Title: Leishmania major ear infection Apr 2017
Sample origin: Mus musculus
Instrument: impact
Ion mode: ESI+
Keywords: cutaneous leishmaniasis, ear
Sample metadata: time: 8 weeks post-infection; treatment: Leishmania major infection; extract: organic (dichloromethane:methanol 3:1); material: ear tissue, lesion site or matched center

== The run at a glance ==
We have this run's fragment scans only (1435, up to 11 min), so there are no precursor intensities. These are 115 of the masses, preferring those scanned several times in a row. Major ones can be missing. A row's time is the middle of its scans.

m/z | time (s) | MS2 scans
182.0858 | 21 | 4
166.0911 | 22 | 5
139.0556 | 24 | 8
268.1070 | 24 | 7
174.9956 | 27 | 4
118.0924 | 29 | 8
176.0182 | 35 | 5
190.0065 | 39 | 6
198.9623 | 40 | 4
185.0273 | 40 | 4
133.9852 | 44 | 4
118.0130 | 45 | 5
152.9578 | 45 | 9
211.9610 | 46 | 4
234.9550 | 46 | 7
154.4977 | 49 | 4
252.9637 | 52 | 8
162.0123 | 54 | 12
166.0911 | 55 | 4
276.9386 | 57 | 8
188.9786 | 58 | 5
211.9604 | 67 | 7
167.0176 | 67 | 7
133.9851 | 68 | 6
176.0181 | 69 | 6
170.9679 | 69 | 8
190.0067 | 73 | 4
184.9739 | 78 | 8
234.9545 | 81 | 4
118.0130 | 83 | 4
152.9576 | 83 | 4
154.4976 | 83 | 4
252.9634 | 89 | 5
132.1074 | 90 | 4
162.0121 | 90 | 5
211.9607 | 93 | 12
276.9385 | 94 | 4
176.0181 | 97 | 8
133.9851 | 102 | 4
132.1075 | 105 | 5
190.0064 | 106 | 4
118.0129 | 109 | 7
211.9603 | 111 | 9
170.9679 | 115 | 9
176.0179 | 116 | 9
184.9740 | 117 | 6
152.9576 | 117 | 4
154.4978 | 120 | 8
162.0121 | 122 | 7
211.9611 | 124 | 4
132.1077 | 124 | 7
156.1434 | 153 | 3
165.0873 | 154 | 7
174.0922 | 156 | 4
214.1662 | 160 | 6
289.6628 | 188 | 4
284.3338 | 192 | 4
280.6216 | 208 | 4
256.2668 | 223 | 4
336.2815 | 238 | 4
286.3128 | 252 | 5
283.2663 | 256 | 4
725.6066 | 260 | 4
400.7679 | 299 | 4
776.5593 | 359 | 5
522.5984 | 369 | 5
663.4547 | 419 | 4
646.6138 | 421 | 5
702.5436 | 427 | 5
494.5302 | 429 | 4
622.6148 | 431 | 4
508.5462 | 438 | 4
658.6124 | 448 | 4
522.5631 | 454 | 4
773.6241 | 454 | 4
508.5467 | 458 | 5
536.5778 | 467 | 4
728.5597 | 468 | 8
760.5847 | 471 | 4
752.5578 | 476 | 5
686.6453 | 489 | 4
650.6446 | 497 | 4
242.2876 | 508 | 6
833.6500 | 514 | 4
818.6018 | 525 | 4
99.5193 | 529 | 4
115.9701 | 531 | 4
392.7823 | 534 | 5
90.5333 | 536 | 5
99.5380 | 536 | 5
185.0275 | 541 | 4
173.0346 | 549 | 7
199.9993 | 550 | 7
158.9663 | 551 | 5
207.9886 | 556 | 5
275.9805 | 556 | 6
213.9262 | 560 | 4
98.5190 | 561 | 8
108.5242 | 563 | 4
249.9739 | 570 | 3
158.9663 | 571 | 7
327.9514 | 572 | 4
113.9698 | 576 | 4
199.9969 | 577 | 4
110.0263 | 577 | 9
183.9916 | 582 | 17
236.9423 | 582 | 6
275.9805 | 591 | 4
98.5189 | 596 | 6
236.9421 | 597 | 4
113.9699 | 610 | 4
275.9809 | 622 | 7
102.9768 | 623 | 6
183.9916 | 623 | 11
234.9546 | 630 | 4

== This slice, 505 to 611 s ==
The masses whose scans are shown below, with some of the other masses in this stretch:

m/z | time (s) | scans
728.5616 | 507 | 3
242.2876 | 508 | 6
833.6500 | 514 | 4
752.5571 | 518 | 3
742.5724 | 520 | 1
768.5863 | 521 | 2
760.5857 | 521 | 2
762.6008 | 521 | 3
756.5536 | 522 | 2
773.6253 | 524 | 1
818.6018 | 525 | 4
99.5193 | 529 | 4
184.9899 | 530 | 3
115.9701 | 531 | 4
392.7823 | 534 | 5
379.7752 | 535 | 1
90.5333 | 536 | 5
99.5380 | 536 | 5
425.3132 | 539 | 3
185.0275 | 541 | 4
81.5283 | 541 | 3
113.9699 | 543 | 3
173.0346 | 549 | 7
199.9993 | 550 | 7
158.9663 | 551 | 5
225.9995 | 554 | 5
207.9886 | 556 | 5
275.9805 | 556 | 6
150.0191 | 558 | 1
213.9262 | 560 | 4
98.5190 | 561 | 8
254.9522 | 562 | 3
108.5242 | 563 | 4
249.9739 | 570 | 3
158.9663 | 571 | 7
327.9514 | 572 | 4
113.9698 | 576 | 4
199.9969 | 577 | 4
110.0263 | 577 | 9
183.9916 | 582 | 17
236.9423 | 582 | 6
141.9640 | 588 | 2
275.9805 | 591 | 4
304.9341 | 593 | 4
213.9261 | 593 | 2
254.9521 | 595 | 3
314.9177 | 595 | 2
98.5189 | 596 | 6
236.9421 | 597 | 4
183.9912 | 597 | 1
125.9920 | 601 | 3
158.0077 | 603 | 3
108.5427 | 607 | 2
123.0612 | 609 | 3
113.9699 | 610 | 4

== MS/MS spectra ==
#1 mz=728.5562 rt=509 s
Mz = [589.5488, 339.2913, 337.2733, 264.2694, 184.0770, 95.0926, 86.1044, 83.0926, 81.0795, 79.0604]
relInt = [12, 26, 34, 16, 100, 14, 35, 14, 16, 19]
Ion formula probably C41H79NO7P+.
Fragment ions: 339.2913 C21H39O3+; 337.2733 C21H37O3+; 264.2694 C18H34N+; 184.0770 C12H10NO+

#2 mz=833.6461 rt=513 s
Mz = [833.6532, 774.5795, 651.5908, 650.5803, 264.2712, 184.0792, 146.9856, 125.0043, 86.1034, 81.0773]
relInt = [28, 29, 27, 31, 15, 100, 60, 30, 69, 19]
Ion formula probably C47H91N2NaO6P+.

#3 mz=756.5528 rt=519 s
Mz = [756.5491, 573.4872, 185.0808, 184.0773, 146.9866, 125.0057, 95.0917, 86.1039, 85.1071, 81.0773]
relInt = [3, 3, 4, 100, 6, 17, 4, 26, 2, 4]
Likely formula C42H78NO8P ([M+H]+, ion C42H79NO8P+).
Fragment ions: 756.5491 C42H79NO8P+ (precursor); 184.0773 C12H10NO+

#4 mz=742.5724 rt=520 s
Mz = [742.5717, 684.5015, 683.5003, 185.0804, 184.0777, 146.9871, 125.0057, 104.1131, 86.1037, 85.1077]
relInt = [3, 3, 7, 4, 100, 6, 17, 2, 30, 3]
Likely formula C42H80NO7P ([M+H]+, ion C42H81NO7P+). Class: Glycerophospholipids.
Fragment ions: 742.5717 C42H81NO7P+ (precursor); 683.5003 C39H72O7P+ (loss of C3H9N); 184.0777 C12H10NO+

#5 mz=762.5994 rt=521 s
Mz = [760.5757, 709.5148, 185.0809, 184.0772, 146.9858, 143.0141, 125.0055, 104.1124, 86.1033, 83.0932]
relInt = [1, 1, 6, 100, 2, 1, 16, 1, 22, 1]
Tentatively the lipid PC 34:0 (C42H84NO8P, [M+H]+). This scan alone may not settle the call.
Fragment ions: 184.0772 C12H10NO+

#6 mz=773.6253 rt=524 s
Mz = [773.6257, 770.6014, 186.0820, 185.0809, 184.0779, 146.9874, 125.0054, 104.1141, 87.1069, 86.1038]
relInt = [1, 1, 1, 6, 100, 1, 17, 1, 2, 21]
Lipid PC O-36:2 (C44H86NO7P, [M+H]+); chains and positions are not fixed. What was isolated is the M+1 isotope of that ion.

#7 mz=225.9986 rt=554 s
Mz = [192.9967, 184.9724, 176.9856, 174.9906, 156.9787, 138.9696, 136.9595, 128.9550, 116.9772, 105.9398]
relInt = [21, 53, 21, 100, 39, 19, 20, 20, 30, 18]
Ranked ion formulas (unconfirmed): C9H8NO2S2+ 0.41. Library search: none.

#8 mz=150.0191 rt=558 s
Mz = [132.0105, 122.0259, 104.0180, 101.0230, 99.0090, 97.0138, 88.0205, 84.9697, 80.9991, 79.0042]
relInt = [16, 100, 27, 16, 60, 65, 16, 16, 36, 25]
Mass differences fit CO to 122.0259. No formula scored well. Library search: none.

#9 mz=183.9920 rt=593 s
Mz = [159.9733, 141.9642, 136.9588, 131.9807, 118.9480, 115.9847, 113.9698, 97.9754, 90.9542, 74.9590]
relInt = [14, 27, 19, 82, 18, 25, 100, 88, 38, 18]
Reads as inorganic or metal-containing ion.

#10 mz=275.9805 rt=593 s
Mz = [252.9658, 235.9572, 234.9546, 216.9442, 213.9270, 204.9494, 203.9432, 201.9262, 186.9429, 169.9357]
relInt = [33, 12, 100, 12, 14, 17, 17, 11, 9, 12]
Reads as inorganic or metal-containing ion.

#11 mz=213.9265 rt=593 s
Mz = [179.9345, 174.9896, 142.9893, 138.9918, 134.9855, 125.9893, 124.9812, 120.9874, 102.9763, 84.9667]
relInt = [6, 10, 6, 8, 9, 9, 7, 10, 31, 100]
Reads as inorganic or metal-containing ion. This scan alone may not settle the call.

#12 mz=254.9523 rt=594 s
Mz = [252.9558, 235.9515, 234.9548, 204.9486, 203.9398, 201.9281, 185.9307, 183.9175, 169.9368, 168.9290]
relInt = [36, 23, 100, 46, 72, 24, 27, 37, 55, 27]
Reads as inorganic or metal-containing ion. This scan alone may not settle the call.

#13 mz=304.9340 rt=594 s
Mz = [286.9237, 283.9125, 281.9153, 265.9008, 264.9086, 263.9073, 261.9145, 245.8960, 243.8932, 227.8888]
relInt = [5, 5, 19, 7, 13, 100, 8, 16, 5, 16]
Reads as inorganic or metal-containing ion.

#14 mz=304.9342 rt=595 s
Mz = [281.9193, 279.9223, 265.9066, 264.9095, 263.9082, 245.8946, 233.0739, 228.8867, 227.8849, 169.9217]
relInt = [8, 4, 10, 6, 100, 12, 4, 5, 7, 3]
Reads as inorganic or metal-containing ion.

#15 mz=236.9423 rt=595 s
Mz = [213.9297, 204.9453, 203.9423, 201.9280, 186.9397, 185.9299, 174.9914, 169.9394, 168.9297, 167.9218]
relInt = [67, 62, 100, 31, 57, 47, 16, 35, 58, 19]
Reads as inorganic or metal-containing ion.

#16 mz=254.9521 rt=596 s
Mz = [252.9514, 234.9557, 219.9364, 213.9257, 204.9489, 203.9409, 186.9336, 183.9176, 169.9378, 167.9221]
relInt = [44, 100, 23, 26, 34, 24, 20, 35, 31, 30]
Reads as inorganic or metal-containing ion. This scan alone may not settle the call.

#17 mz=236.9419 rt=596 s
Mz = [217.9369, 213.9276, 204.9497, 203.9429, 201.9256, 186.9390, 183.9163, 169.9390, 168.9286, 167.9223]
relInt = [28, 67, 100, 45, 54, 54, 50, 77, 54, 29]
Reads as inorganic or metal-containing ion. This scan alone may not settle the call.

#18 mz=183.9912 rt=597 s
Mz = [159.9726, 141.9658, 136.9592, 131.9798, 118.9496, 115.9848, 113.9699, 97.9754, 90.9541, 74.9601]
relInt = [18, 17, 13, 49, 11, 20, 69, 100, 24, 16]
Reads as inorganic or metal-containing ion.

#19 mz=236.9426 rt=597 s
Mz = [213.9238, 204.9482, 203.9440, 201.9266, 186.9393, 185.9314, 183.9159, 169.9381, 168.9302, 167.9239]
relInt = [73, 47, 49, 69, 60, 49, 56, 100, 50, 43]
Reads as inorganic or metal-containing ion. This scan alone may not settle the call.

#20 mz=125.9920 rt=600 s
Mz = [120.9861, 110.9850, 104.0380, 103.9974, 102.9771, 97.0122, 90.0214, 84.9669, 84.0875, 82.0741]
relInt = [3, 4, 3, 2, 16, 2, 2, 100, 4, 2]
Reads as inorganic or metal-containing ion.

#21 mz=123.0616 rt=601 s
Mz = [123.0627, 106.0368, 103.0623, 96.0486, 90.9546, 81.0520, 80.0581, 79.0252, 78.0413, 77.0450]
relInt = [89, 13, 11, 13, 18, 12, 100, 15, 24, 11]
Mass differences fit NH3 to 106.0368, C2H2O to 81.0520, CH3NO to 78.0413. No formula scored well. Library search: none.

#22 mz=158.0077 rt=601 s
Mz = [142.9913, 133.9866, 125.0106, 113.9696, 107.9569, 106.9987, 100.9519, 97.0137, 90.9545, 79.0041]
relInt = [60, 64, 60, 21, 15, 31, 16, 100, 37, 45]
No formula scored well. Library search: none.

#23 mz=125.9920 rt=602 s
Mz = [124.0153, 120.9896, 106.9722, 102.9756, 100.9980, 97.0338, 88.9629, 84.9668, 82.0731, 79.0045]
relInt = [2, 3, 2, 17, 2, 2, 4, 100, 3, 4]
Reads as inorganic or metal-containing ion.

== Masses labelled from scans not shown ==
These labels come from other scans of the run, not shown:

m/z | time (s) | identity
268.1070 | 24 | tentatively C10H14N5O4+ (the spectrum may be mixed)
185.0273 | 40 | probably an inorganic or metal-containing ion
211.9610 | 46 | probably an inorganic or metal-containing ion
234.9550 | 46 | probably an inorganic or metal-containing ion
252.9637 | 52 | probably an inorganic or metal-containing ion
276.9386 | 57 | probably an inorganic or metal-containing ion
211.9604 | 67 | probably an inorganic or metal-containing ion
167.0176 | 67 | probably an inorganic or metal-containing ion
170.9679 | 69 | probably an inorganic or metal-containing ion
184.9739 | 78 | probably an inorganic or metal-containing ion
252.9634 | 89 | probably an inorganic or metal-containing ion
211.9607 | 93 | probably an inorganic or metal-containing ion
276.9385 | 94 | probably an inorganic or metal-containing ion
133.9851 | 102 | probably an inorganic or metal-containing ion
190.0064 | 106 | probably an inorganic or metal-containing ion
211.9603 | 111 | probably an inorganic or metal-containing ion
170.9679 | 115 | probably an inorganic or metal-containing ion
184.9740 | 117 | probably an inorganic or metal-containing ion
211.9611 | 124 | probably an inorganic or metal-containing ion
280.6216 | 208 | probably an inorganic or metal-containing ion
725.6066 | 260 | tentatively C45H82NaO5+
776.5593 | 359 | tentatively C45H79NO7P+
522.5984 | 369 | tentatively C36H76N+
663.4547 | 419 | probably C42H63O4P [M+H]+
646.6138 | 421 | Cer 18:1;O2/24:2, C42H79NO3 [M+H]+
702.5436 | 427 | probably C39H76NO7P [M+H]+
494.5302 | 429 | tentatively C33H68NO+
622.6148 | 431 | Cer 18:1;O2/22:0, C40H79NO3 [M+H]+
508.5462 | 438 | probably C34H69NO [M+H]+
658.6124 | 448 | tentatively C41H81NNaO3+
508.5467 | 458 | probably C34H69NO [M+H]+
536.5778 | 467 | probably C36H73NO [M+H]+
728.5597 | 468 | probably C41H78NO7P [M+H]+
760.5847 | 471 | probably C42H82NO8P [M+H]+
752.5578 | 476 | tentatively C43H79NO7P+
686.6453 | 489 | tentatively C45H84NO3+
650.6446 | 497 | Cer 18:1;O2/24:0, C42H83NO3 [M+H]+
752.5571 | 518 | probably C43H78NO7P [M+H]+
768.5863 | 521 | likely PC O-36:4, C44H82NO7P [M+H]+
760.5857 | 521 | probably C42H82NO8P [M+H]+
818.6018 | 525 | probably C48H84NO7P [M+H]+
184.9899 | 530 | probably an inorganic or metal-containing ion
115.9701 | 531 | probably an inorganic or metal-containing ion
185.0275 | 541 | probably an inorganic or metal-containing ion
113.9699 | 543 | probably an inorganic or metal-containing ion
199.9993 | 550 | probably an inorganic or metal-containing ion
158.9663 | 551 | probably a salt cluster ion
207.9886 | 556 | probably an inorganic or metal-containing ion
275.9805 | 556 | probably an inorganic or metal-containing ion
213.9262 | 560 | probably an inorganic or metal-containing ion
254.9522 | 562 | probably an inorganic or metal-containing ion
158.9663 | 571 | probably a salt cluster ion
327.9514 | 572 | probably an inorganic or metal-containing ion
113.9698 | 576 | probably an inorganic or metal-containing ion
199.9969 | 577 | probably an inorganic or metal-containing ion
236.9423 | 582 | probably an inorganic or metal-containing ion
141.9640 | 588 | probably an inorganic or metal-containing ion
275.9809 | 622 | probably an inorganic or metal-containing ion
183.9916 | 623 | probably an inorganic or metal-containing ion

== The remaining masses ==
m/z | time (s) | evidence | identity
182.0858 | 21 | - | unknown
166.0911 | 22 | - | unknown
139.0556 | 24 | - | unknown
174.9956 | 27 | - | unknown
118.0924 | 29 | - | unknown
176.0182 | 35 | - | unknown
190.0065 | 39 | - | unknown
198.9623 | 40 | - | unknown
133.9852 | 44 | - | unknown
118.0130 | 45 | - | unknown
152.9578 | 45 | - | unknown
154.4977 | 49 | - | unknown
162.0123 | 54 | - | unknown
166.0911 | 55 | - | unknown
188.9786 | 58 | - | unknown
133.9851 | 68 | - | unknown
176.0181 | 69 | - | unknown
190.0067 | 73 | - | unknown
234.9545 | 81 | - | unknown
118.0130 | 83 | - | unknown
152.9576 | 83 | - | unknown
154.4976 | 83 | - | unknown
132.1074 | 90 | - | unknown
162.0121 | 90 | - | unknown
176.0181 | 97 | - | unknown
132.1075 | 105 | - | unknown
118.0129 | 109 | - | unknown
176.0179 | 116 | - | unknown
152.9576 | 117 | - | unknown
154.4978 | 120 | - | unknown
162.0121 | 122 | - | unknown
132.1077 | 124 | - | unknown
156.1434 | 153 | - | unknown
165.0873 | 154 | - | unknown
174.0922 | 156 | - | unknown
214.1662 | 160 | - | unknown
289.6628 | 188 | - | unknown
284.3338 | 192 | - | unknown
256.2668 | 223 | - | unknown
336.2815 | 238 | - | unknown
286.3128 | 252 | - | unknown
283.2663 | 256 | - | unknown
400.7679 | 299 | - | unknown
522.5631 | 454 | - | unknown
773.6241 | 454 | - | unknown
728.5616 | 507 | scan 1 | tentatively C41H79NO7P+
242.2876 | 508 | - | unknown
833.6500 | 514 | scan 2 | tentatively C47H91N2NaO6P+
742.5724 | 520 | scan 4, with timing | probably [M+H-H2O]+ of the molecule that gives 760.5857 (C42H82NO8P)
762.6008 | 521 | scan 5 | tentatively PC 34:0, C42H84NO8P [M+H]+
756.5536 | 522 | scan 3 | probably C42H78NO8P [M+H]+
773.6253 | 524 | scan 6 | perhaps an isotope peak of C44H87NO7P+
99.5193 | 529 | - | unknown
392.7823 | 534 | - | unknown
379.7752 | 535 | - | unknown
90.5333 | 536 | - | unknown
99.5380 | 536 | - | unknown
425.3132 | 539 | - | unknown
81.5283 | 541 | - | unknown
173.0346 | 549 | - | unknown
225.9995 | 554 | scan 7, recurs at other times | unknown (perhaps background, or a peak's tail)
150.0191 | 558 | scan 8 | unknown
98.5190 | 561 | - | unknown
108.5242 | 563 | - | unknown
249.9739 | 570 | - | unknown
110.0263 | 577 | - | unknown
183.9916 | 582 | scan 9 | probably an inorganic or metal-containing ion
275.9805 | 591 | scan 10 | probably an inorganic or metal-containing ion
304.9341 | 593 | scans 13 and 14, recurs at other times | probably an inorganic or metal-containing ion (perhaps background, or a peak's tail)
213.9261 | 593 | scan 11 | probably an inorganic or metal-containing ion
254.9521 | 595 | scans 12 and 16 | probably an inorganic or metal-containing ion
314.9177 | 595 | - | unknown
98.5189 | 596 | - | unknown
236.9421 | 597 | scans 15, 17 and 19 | probably an inorganic or metal-containing ion
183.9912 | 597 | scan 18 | probably an inorganic or metal-containing ion
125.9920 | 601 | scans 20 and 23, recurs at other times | probably an inorganic or metal-containing ion (perhaps background, or a peak's tail)
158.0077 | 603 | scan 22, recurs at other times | unknown (perhaps background, or a peak's tail)
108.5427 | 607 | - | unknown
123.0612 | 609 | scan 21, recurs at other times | unknown (perhaps background, or a peak's tail)
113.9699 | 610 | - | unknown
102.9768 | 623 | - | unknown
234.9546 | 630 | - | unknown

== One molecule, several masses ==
- At 521 s, 2 masses probably come from one molecule, C42H82NO8P: 760.5857 [M+H]+ and 742.5724 [M+H-H2O]+.